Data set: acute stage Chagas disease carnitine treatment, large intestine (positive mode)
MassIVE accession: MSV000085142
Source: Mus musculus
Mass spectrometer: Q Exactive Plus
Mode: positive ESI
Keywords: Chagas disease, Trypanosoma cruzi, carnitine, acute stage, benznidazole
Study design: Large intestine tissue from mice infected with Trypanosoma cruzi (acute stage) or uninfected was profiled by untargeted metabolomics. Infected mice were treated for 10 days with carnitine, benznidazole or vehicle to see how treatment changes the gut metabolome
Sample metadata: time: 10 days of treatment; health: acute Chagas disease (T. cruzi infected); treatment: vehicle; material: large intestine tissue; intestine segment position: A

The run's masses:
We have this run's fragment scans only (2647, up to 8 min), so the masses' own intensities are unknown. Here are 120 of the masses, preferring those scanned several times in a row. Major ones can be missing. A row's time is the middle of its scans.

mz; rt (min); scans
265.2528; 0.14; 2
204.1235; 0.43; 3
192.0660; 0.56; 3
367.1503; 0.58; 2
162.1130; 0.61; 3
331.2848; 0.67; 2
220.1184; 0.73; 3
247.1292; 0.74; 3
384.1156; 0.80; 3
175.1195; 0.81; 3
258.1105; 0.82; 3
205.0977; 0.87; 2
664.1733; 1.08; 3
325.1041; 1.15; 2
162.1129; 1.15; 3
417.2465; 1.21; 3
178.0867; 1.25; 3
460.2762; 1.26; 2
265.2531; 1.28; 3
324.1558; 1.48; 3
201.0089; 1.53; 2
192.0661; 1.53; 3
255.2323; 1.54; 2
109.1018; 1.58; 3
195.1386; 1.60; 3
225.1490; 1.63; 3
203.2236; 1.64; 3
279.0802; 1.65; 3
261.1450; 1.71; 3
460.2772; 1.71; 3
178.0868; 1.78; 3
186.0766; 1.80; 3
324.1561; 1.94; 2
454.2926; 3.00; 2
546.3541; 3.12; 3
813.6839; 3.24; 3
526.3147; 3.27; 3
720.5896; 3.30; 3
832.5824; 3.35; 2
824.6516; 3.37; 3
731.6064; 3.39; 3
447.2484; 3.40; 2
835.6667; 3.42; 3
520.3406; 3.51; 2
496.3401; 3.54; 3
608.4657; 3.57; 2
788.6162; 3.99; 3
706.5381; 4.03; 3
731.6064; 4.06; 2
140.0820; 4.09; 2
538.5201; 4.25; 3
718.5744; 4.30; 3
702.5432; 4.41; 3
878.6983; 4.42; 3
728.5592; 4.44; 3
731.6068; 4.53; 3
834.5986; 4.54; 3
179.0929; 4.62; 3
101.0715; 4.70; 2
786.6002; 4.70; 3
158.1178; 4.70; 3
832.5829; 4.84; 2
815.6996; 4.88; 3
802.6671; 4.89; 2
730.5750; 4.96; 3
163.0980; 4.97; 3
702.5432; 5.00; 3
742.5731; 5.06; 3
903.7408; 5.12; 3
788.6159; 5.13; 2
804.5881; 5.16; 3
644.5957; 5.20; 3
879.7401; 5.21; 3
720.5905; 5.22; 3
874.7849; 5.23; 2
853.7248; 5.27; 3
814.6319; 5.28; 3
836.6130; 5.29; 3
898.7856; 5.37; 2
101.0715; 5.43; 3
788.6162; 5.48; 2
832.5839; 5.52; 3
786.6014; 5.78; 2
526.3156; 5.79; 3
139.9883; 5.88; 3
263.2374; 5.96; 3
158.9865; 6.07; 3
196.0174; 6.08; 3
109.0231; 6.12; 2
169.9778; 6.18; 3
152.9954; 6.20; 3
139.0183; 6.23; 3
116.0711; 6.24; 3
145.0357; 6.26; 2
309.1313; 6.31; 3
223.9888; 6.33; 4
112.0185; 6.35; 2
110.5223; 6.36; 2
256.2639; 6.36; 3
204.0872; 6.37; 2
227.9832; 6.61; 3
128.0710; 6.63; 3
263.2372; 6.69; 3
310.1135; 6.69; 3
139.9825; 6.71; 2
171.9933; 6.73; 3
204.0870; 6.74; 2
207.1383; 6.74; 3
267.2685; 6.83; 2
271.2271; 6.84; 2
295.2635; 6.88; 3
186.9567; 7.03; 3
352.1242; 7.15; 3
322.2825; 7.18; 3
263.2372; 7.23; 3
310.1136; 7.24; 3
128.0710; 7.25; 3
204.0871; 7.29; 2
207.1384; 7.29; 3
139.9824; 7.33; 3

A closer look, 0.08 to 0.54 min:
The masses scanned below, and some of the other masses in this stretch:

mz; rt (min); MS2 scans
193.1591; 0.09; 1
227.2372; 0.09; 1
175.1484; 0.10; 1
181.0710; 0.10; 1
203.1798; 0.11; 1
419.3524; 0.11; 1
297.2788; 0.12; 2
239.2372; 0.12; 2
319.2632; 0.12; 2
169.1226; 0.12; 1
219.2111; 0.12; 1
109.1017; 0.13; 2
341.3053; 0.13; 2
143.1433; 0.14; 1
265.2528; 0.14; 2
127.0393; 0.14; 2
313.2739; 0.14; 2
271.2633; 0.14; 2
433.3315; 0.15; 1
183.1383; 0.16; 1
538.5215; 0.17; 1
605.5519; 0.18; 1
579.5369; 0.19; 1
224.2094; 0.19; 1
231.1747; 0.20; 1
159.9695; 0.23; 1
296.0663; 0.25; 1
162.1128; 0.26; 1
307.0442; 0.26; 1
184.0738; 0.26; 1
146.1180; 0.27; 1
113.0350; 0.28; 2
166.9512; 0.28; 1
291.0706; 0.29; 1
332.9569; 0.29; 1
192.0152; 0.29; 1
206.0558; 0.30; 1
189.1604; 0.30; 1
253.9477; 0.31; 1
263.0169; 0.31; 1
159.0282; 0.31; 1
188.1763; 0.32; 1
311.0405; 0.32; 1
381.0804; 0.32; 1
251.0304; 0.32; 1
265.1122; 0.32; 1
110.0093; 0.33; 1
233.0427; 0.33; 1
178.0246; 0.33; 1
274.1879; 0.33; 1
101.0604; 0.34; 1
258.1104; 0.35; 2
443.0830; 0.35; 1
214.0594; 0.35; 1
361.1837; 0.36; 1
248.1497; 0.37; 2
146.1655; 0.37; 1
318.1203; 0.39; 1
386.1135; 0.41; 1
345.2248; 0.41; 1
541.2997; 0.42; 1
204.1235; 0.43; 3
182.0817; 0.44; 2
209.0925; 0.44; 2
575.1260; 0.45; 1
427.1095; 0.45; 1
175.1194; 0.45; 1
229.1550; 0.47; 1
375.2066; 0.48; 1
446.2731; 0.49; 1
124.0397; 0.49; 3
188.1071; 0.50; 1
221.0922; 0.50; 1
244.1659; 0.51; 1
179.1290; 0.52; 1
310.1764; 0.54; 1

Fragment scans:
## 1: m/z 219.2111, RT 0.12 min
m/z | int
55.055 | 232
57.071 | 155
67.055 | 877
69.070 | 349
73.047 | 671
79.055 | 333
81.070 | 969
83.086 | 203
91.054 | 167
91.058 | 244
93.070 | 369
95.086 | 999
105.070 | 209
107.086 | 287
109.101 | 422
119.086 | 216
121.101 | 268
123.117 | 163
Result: Ion formula C16H27+; adduct and structure open.
Assigned peaks: m/z 55.055 C4H7+; m/z 57.071 C4H9+; m/z 67.055 C5H7+; m/z 69.070 C5H9+; m/z 79.055 C6H7+; m/z 81.070 C6H9+; m/z 83.086 C6H11+; m/z 91.054 C7H7+; m/z 93.070 C7H9+; m/z 95.086 C7H11+; m/z 105.070 C8H9+; m/z 107.086 C8H11+; m/z 109.101 C8H13+; m/z 119.086 C9H11+; m/z 121.101 C9H13+ loss of C7H14; m/z 123.117 C9H15+ loss of C7H12
Chance of each structure for C16H28O [M+H-H2O]+: 1-(2-ethylcyclopropyl)undeca-2,4-dien-6-ol, CCCCCC(O)C=CC=CCC1CC1CC: 8%; CCC=CCC=CC=CC(O)CCCCCC (in silico): 4%; none of these: 88%

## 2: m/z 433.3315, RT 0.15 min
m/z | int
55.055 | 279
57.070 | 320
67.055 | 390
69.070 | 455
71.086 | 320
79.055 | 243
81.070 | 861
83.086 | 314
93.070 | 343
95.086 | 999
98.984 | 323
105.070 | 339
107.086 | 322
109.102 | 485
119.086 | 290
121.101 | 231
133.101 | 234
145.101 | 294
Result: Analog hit: Ponasterone A | CC(C)CCC(O)C(C)(O)C1CCC2(O)C3=CC(=O)C4CC(O)C(O)CC4(C)C3CCC12C | [M+H]+ | delta -31.9898 | -O2. (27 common, 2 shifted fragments) Likely C27H44O4, observed as [M+H]+. The link is tentative.
Assigned peaks: m/z 55.055 C4H7+; m/z 57.070 C4H9+; m/z 67.055 C5H7+; m/z 69.070 C5H9+; m/z 71.086 C5H11+; m/z 79.055 C6H7+; m/z 81.070 C6H9+; m/z 83.086 C6H11+; m/z 93.070 C7H9+; m/z 95.086 C7H11+; m/z 105.070 C8H9+; m/z 107.086 C8H11+; m/z 109.102 C8H13+; m/z 119.086 C9H11+; m/z 121.101 C9H13+; m/z 133.101 C10H13+; m/z 145.101 C11H13+

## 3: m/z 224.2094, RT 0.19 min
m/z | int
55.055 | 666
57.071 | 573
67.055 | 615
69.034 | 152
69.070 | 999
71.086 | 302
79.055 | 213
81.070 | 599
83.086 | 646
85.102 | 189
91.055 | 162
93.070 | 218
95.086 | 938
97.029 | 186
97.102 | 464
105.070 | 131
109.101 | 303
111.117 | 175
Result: Low-mass fragments fit 85.102 C6H13+, 71.086 C5H11+, 57.071 C4H9+.

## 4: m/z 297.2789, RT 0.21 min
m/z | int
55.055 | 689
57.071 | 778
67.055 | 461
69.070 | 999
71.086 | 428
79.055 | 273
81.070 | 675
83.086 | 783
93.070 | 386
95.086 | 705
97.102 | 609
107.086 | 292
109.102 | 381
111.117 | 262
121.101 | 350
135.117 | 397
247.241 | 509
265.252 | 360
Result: Tentatively the lipid FA 18:1 methyl ester (C19H36O2, [M+H]+).
Assigned peaks: m/z 55.055 C4H7+; m/z 57.071 C4H9+; m/z 67.055 C5H7+; m/z 69.070 C5H9+; m/z 71.086 C5H11+; m/z 79.055 C6H7+; m/z 81.070 C6H9+; m/z 83.086 C6H11+; m/z 93.070 C7H9+; m/z 95.086 C7H11+; m/z 97.102 C7H13+; m/z 107.086 C8H11+; m/z 109.102 C8H13+; m/z 111.117 C8H15+; m/z 121.101 C9H13+; m/z 135.117 C10H15+; m/z 247.241 C18H31+; m/z 265.252 C18H33O+ loss of CH4O

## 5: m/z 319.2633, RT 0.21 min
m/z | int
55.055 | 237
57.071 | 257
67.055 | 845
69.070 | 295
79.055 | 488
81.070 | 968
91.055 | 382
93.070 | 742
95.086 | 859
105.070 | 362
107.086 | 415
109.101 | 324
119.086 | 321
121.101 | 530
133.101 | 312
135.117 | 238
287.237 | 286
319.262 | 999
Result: Tentatively the lipid FA 20:3;O methyl ester (C21H36O3, [M+H-H2O]+).
Assigned peaks: m/z 55.055 C4H7+; m/z 57.071 C4H9+; m/z 67.055 C5H7+; m/z 69.070 C5H9+; m/z 79.055 C6H7+; m/z 81.070 C6H9+; m/z 91.055 C7H7+; m/z 93.070 C7H9+; m/z 95.086 C7H11+; m/z 105.070 C8H9+; m/z 107.086 C8H11+; m/z 109.101 C8H13+; m/z 119.086 C9H11+; m/z 121.101 C9H13+; m/z 133.101 C10H13+; m/z 135.117 C10H15+; m/z 287.237 C20H31O+ loss of CH4O; m/z 319.262 C21H35O2+ precursor

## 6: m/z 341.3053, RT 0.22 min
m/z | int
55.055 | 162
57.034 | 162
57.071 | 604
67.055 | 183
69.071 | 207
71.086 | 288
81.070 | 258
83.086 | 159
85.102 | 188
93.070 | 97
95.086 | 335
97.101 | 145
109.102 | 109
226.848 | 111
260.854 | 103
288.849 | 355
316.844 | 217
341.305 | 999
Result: Likely the lipid MG 18:0 (C21H42O4, [M+H-H2O]+).
Assigned peaks: m/z 55.055 C4H7+; m/z 57.034 C3H5O+; m/z 57.071 C4H9+; m/z 67.055 C5H7+; m/z 69.071 C5H9+; m/z 71.086 C5H11+; m/z 81.070 C6H9+; m/z 83.086 C6H11+; m/z 85.102 C6H13+; m/z 93.070 C7H9+; m/z 95.086 C7H11+; m/z 97.101 C7H13+; m/z 109.102 C8H13+; m/z 341.305 C21H41O3+ precursor

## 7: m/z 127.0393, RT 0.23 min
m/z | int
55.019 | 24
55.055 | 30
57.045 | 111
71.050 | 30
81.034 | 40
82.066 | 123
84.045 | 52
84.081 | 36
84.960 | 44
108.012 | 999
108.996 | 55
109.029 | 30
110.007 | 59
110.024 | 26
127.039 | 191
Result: Ion formula C6H7O3+; adduct and structure open. A better scan would help confirm this.

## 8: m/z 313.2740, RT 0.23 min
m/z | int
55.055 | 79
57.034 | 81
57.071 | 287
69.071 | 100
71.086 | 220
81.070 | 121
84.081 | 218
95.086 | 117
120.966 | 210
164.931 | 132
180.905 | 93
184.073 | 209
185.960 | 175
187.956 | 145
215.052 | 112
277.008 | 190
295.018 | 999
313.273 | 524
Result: Low-mass fragments fit 95.086 C7H11+, 84.081 C5H10N+, 81.070 C6H9+, 71.086 C5H11+, 69.071 C5H9+, 57.071 C4H9+, 57.034 C3H5O+, 55.055 C4H7+. Commonly read as 84.081 (lysine or pipecolate immonium), though other structures fit.

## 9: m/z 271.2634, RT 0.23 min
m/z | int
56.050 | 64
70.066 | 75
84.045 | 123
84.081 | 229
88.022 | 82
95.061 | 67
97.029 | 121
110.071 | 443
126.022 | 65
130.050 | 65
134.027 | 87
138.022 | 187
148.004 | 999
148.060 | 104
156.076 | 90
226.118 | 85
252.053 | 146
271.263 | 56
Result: Low-mass fragments fit 70.066 C4H8N+, 56.050 C3H6N+.

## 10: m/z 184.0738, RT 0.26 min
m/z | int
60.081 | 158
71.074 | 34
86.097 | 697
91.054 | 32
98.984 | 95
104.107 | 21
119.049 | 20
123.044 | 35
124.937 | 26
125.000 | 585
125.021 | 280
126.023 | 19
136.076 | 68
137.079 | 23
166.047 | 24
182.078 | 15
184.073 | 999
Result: Phosphocholine, C5H14NO4P, [M+H]+, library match (level 2). SMILES C[N+](C)(C)CCOP(=O)([O-])O.
Assigned peaks: m/z 60.081 C3H10N+ protonated trimethylamine; m/z 86.097 C5H12N+ loss of H3PO4; m/z 98.984 H4O4P+ loss of C5H11N; m/z 104.107 C5H14NO+ choline; m/z 125.000 C2H6O4P+ loss of C3H9N; m/z 184.073 C5H15NO4P+ precursor

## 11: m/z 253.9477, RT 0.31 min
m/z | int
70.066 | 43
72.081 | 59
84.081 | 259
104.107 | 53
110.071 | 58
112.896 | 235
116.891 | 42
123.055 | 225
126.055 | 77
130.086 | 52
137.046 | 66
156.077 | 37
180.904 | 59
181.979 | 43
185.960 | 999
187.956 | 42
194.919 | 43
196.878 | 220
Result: Unassigned.

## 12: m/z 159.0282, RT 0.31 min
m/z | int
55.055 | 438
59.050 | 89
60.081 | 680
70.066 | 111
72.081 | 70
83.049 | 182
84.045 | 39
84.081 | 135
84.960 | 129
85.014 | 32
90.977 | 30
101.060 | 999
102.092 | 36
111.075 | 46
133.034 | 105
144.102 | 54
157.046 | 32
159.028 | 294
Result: Low-mass fragments fit 83.049 C5H7O+, 59.050 C3H7O+, 55.055 C4H7+.

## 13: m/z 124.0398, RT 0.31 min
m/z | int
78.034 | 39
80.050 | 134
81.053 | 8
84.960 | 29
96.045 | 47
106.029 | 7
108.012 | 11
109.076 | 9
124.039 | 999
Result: Tentatively nicotinic acid, O=C(O)c1cccnc1 or a related isomer (C6H5NO2, [M+H]+).
Assigned peaks: m/z 78.034 C5H4N+ loss of CH2O2; m/z 80.050 C5H6N+ loss of CO2; m/z 96.045 C5H6NO+ loss of CO; m/z 106.029 C6H4NO+ loss of H2O; m/z 124.039 C6H6NO2+ precursor
Chance of each structure for C6H5NO2 [M+H]+: nicotinic acid, O=C(O)c1cccnc1: 44%; none of these: 56%

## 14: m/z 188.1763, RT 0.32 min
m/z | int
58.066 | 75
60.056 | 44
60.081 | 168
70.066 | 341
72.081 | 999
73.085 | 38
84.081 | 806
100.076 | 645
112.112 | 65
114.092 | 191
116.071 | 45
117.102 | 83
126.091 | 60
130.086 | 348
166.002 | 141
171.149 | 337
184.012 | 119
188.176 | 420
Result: Level 2: N1-Acetylspermidine | C9H21N3O | [M+H]+ | CC(=O)NCCCNCCCCN Stereochemistry is not determined.
Assigned peaks: m/z 58.066 C3H8N+; m/z 60.081 C3H10N+; m/z 70.066 C4H8N+; m/z 72.081 C4H10N+; m/z 84.081 C5H10N+; m/z 100.076 C5H10NO+ loss of C4H12N2; m/z 112.112 C7H14N+ loss of C2H8N2O; m/z 114.092 C6H12NO+ loss of C3H10N2; m/z 117.102 C5H13N2O+ loss of C4H9N; m/z 171.149 C9H19N2O+ loss of NH3; m/z 188.176 C9H22N3O+ precursor

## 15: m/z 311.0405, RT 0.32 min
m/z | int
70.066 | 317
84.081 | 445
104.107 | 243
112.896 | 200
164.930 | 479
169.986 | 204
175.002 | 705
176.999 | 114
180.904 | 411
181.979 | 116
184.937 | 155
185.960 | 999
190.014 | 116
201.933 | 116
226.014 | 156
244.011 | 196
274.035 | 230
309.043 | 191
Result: Low-mass fragments fit 104.107 C5H14NO+, 84.081 C5H10N+, 70.066 C4H8N+. Commonly read as 104.107 (choline), 84.081 (lysine or pipecolate immonium), 70.066 (proline immonium), though other structures fit.

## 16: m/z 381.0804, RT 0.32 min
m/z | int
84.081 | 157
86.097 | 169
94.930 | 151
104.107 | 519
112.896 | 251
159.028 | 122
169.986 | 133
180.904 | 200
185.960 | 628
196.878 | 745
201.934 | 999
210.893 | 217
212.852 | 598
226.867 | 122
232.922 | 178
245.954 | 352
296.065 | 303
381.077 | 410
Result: Likely inorganic or metal-containing ion.

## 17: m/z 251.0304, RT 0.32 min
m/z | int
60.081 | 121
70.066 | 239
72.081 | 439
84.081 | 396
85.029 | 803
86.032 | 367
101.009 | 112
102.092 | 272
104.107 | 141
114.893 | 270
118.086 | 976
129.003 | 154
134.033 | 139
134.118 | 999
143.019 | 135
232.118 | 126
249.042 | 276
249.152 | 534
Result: Low-mass fragments fit 85.029 C4H5O2+. Commonly read as 85.029 (the acylcarnitine marker), though other structures fit.

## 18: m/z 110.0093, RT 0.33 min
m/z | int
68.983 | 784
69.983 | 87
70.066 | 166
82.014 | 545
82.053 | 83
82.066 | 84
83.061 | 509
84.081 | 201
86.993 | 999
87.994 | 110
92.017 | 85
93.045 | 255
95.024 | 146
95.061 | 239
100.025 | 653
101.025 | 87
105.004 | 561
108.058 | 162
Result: Likely magnesium adduct ion: MgC3H4NO2+. A better scan would help confirm this.

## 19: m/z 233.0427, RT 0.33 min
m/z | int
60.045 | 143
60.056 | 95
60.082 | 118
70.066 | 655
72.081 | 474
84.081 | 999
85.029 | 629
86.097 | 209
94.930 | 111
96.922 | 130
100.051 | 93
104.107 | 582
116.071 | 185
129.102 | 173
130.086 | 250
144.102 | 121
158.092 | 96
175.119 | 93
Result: Low-mass fragments fit 116.071 C5H10NO2+, 85.029 C4H5O2+, 84.081 C5H10N+, 72.081 C4H10N+, 70.066 C4H8N+, 60.045 C2H6NO+. Commonly read as 85.029 (the acylcarnitine marker), 84.081 (lysine or pipecolate immonium), 70.066 (proline immonium), though other structures fit.

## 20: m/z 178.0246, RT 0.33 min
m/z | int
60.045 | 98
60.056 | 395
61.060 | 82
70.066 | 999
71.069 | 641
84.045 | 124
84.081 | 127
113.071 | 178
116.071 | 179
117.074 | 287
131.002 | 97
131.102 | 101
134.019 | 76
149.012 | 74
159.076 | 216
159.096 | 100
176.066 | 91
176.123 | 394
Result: Not annotated.

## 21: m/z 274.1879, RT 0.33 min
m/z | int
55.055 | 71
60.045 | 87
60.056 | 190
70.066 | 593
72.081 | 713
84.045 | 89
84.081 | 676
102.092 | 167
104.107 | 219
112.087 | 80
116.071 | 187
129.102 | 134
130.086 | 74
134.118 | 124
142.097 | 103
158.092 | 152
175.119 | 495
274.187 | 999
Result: Best ion formula, uncertain: C11H24N5O3+. Likely class: Carboxylic acids and derivatives.
Assigned peaks: m/z 55.055 C4H7+; m/z 60.045 C2H6NO+; m/z 70.066 C4H8N+; m/z 72.081 C4H10N+; m/z 84.045 C4H6NO+; m/z 84.081 C5H10N+; m/z 102.092 C5H12NO+; m/z 104.107 C5H14NO+; m/z 112.087 C5H10N3+; m/z 116.071 C5H10NO2+; m/z 129.102 C6H13N2O+; m/z 130.086 C6H12NO2+; m/z 134.118 C6H16NO2+; m/z 142.097 C6H12N3O+; m/z 158.092 C6H12N3O2+; m/z 175.119 C6H15N4O2+ loss of C5H9NO; m/z 274.187 C11H24N5O3+ precursor

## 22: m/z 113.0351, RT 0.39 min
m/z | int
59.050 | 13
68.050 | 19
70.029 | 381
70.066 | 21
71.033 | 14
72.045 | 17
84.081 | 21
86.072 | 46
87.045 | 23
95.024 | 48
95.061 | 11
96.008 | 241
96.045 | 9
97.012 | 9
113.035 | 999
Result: Likely Uracil, O=c1cc[nH]c(=O)[nH]1 (C4H4N2O2, [M+H]+). Likely class: Diazines. A better scan would help confirm this.
Assigned peaks: m/z 70.029 C3H4NO+ loss of HNCO; m/z 95.024 C4H3N2O+ loss of H2O; m/z 96.008 C4H2NO2+ loss of NH3; m/z 113.035 C4H5N2O2+ precursor
Chance of each structure for C4H4N2O2 [M+H]+: Uracil, O=c1cc[nH]c(=O)[nH]1: 77%; none of these: 23%

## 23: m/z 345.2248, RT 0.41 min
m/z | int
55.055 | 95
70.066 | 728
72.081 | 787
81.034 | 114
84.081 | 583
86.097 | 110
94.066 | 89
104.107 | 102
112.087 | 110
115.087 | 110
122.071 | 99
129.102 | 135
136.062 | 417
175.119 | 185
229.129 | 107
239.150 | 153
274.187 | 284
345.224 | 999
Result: Tentatively Gly-Ile-Arg, CCC(C)C(NC(=O)CN)C(=O)NC(CCCN=C(N)N)C(=O)O or a related isomer (C14H28N6O4, [M+H]+).
Assigned peaks: m/z 55.055 C4H7+; m/z 70.066 C4H8N+; m/z 72.081 C4H10N+; m/z 81.034 C5H5O+; m/z 84.081 C5H10N+; m/z 86.097 C5H12N+; m/z 94.066 C6H8N+; m/z 104.107 C5H14NO+; m/z 112.087 C5H10N3+; m/z 115.087 C5H11N2O+; m/z 122.071 C6H8N3+; m/z 129.102 C6H13N2O+; m/z 136.062 C5H6N5+; m/z 175.119 C6H15N4O2+; m/z 229.129 C9H17N4O3+; m/z 239.150 C11H19N4O2+; m/z 274.187 C11H24N5O3+ loss of C3H5NO; m/z 345.224 C14H29N6O4+ precursor

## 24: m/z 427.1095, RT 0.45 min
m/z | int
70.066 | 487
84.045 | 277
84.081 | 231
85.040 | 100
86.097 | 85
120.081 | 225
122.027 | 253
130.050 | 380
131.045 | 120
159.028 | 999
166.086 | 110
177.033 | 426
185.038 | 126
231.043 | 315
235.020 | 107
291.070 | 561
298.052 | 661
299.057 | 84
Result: Low-mass fragments fit 130.050 C5H8NO3+, 120.081 C8H10N+, 86.097 C5H12N+, 85.040 C3H5N2O+, 84.081 C5H10N+, 84.045 C4H6NO+, 70.066 C4H8N+. Commonly read as 120.081 (phenylalanine immonium), 84.081 (lysine or pipecolate immonium), 84.045 (glutamate or glutamine fragment), though other structures fit.

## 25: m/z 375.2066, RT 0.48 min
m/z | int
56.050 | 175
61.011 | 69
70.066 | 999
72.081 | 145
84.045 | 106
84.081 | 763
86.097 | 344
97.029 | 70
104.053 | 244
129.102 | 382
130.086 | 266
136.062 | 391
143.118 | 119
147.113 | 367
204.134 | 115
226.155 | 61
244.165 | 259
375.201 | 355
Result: C16H31N4O4S+; most likely C16H30N4O4S as [M+H]+. No structure assigned. Likely class: Carboxylic acids and derivatives.
Assigned peaks: m/z 56.050 C3H6N+; m/z 61.011 C2H5S+; m/z 70.066 C4H8N+; m/z 72.081 C4H10N+; m/z 84.045 C4H6NO+; m/z 84.081 C5H10N+; m/z 86.097 C5H12N+; m/z 97.029 C5H5O2+; m/z 104.053 C4H10NS+; m/z 129.102 C6H13N2O+; m/z 130.086 C6H12NO2+; m/z 143.118 C7H15N2O+; m/z 147.113 C6H15N2O2+; m/z 204.134 C8H18N3O3+; m/z 226.155 C11H20N3O2+; m/z 244.165 C11H22N3O3+
Chance of each structure for C16H30N4O4S [M+H]+: Met-Lys-Pro, CSCCC(N)C(=O)NC(CCCCN)C(=O)N1CCCC1C(=O)O: 43%; none of these: 57%

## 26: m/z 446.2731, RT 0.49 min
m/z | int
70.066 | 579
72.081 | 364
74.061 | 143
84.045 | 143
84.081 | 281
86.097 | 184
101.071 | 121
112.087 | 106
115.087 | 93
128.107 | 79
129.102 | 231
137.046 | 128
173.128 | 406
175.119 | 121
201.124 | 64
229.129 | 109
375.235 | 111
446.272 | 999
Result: Best ion formula, uncertain: C18H36N7O6+. This ion alone may not settle the call.
Assigned peaks: m/z 70.066 C4H8N+; m/z 72.081 C4H10N+; m/z 74.061 C3H8NO+; m/z 84.045 C4H6NO+; m/z 84.081 C5H10N+; m/z 86.097 C5H12N+; m/z 101.071 C4H9N2O+; m/z 112.087 C5H10N3+; m/z 115.087 C5H11N2O+; m/z 128.107 C7H14NO+; m/z 129.102 C6H13N2O+; m/z 173.128 C8H17N2O2+; m/z 175.119 C6H15N4O2+; m/z 201.124 C9H17N2O3+; m/z 229.129 C9H17N4O3+; m/z 375.235 C15H31N6O5+ loss of C3H5NO; m/z 446.272 C18H36N7O6+ precursor

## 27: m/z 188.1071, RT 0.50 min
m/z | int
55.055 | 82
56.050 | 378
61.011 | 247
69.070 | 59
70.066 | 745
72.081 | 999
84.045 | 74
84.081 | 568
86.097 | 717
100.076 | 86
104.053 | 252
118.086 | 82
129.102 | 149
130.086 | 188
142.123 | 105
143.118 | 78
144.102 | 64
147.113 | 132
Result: Candidate ion formulas, none certain: C12H14NO+ 0.84. Under C12H14NO+: assigned ions: 100.076 C5H10NO+, 84.081 C5H10N+, 84.045 C4H6NO+, 72.081 C4H10N+, 70.066 C4H8N+, 69.070 C5H9+, 56.050 C3H6N+, 55.055 C4H7+.

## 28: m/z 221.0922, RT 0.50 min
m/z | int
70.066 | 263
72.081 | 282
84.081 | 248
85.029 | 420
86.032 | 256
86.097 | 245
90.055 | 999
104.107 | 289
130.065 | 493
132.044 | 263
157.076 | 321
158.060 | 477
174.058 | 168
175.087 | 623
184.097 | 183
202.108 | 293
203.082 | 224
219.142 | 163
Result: C11H13N2O3+; most likely C11H12N2O3 as [M+H]+. No structure assigned.
Assigned peaks: m/z 70.066 C4H8N+; m/z 84.081 C5H10N+; m/z 85.029 C4H5O2+; m/z 90.055 C3H8NO2+; m/z 130.065 C9H8N+ loss of C2H5NO3; m/z 132.044 C8H6NO+ loss of C3H7NO2; m/z 157.076 C10H9N2+ loss of CH2O2 + H2O; m/z 158.060 C10H8NO+ loss of CH5NO2; m/z 175.087 C10H11N2O+ loss of CH2O2; m/z 203.082 C11H11N2O2+ loss of H2O
Chance of each structure for C11H12N2O3 [M+H]+: Oxindolylalanine, NC(CC1C(=O)Nc2ccccc21)C(=O)O: 55%; 2-(3-amino-2-oxo-3,4-dihydro-1H-quinolin-4-yl)acetic acid, NC1C(=O)Nc2ccccc2C1CC(=O)O: 4%; 2-amino-3-(3-hydroxyindol-3-yl)propanoic acid, NC(CC1(O)C=Nc2ccccc21)C(=O)O: 4%; O=C(O)C1CC2(O)c3ccccc3NC2N1: 4%; none of these: 33%

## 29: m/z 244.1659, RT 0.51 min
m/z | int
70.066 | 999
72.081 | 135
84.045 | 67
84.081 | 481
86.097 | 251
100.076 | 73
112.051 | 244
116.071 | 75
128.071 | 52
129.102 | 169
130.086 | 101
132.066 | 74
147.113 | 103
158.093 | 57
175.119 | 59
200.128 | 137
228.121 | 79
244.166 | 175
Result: C11H22N3O3+; most likely C11H21N3O3 as [M+H]+. No structure assigned. Likely class: Carboxylic acids and derivatives.
Assigned peaks: m/z 70.066 C4H8N+; m/z 72.081 C4H10N+; m/z 84.045 C4H6NO+; m/z 84.081 C5H10N+; m/z 86.097 C5H12N+; m/z 100.076 C5H10NO+; m/z 112.051 C4H6N3O+; m/z 116.071 C5H10NO2+; m/z 128.071 C6H10NO2+; m/z 129.102 C6H13N2O+; m/z 130.086 C6H12NO2+; m/z 132.066 C5H10NO3+; m/z 147.113 C6H15N2O2+ loss of C5H7NO; m/z 158.093 C6H12N3O2+ loss of C5H10O; m/z 200.128 C10H18NO3+ loss of CH4N2; m/z 244.166 C11H22N3O3+ precursor

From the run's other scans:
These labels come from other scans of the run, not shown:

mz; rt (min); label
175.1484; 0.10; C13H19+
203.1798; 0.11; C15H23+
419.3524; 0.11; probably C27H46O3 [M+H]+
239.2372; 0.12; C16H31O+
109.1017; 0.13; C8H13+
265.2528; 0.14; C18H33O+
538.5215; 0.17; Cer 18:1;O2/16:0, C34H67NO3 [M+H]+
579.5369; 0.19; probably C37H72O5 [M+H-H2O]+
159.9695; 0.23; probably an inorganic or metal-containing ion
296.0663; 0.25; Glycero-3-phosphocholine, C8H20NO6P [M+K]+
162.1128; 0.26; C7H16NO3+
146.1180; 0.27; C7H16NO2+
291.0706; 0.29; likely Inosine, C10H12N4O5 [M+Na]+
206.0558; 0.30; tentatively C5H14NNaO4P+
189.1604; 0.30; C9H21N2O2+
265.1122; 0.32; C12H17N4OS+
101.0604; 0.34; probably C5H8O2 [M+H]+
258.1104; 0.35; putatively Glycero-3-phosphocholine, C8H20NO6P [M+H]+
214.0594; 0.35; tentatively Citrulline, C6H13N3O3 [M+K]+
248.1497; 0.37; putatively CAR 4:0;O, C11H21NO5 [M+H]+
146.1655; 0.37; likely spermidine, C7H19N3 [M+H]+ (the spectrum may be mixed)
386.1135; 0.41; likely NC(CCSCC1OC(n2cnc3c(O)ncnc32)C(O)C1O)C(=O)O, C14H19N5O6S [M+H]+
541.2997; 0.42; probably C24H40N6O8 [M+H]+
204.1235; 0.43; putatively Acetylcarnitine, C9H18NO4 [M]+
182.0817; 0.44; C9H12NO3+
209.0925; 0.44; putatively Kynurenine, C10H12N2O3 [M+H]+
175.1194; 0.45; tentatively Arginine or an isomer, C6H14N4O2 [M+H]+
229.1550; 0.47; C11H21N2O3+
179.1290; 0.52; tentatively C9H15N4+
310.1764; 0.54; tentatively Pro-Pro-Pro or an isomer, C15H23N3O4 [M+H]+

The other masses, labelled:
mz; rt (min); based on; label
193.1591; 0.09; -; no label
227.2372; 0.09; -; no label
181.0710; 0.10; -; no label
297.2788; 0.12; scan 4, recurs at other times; tentatively FA 18:1 methyl ester, C19H36O2 [M+H]+ (perhaps background, or a peak's tail)
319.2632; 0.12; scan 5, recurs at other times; tentatively FA 20:3;O methyl ester, C21H36O3 [M+H-H2O]+ (perhaps background, or a peak's tail)
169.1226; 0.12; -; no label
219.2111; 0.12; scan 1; C16H27+
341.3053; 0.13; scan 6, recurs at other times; likely MG 18:0, C21H42O4 [M+H-H2O]+ (perhaps background, or a peak's tail)
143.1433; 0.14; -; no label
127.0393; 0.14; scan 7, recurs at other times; probably C6H7O3+ (perhaps background, or a peak's tail)
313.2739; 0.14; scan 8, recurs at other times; no label (perhaps background, or a peak's tail)
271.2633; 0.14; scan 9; no label
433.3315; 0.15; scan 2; probably C27H44O4 [M+H]+
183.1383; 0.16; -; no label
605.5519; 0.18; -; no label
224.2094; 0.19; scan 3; no label
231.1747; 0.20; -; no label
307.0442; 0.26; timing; probably [M+K]+ of the molecule that gives 291.0706 (likely Inosine)
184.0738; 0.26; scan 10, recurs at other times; putatively Phosphocholine, C5H14NO4P [M+H]+ (perhaps background, or a peak's tail)
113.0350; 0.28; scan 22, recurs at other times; likely Uracil, C4H4N2O2 [M+H]+ (perhaps background, or a peak's tail)
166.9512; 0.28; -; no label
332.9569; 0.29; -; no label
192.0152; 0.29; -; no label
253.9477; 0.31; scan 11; no label
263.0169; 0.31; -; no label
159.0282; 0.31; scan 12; no label
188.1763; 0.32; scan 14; putatively N1-Acetylspermidine, C9H21N3O [M+H]+
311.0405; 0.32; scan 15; no label
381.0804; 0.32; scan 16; probably an inorganic or metal-containing ion
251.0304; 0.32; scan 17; no label
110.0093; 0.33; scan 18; probably a magnesium adduct ion
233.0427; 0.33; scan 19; no label
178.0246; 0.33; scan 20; no label
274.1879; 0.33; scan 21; tentatively C11H24N5O3+
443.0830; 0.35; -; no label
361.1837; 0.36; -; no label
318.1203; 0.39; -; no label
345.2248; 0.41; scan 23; tentatively Gly-Ile-Arg or an isomer, C14H28N6O4 [M+H]+
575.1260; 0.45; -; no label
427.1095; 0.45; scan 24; no label
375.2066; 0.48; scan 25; probably C16H30N4O4S [M+H]+
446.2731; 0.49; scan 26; tentatively C18H36N7O6+
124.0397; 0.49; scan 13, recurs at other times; tentatively nicotinic acid or an isomer, C6H5NO2 [M+H]+ (perhaps background, or a peak's tail)
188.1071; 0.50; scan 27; no label
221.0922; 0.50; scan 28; probably C11H12N2O3 [M+H]+
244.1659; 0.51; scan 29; probably C11H21N3O3 [M+H]+

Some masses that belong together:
- At 0.29 min, 2 masses probably come from one molecule, likely Inosine (C10H12N4O5): 291.0706 [M+Na]+ and 307.0442 [M+K]+.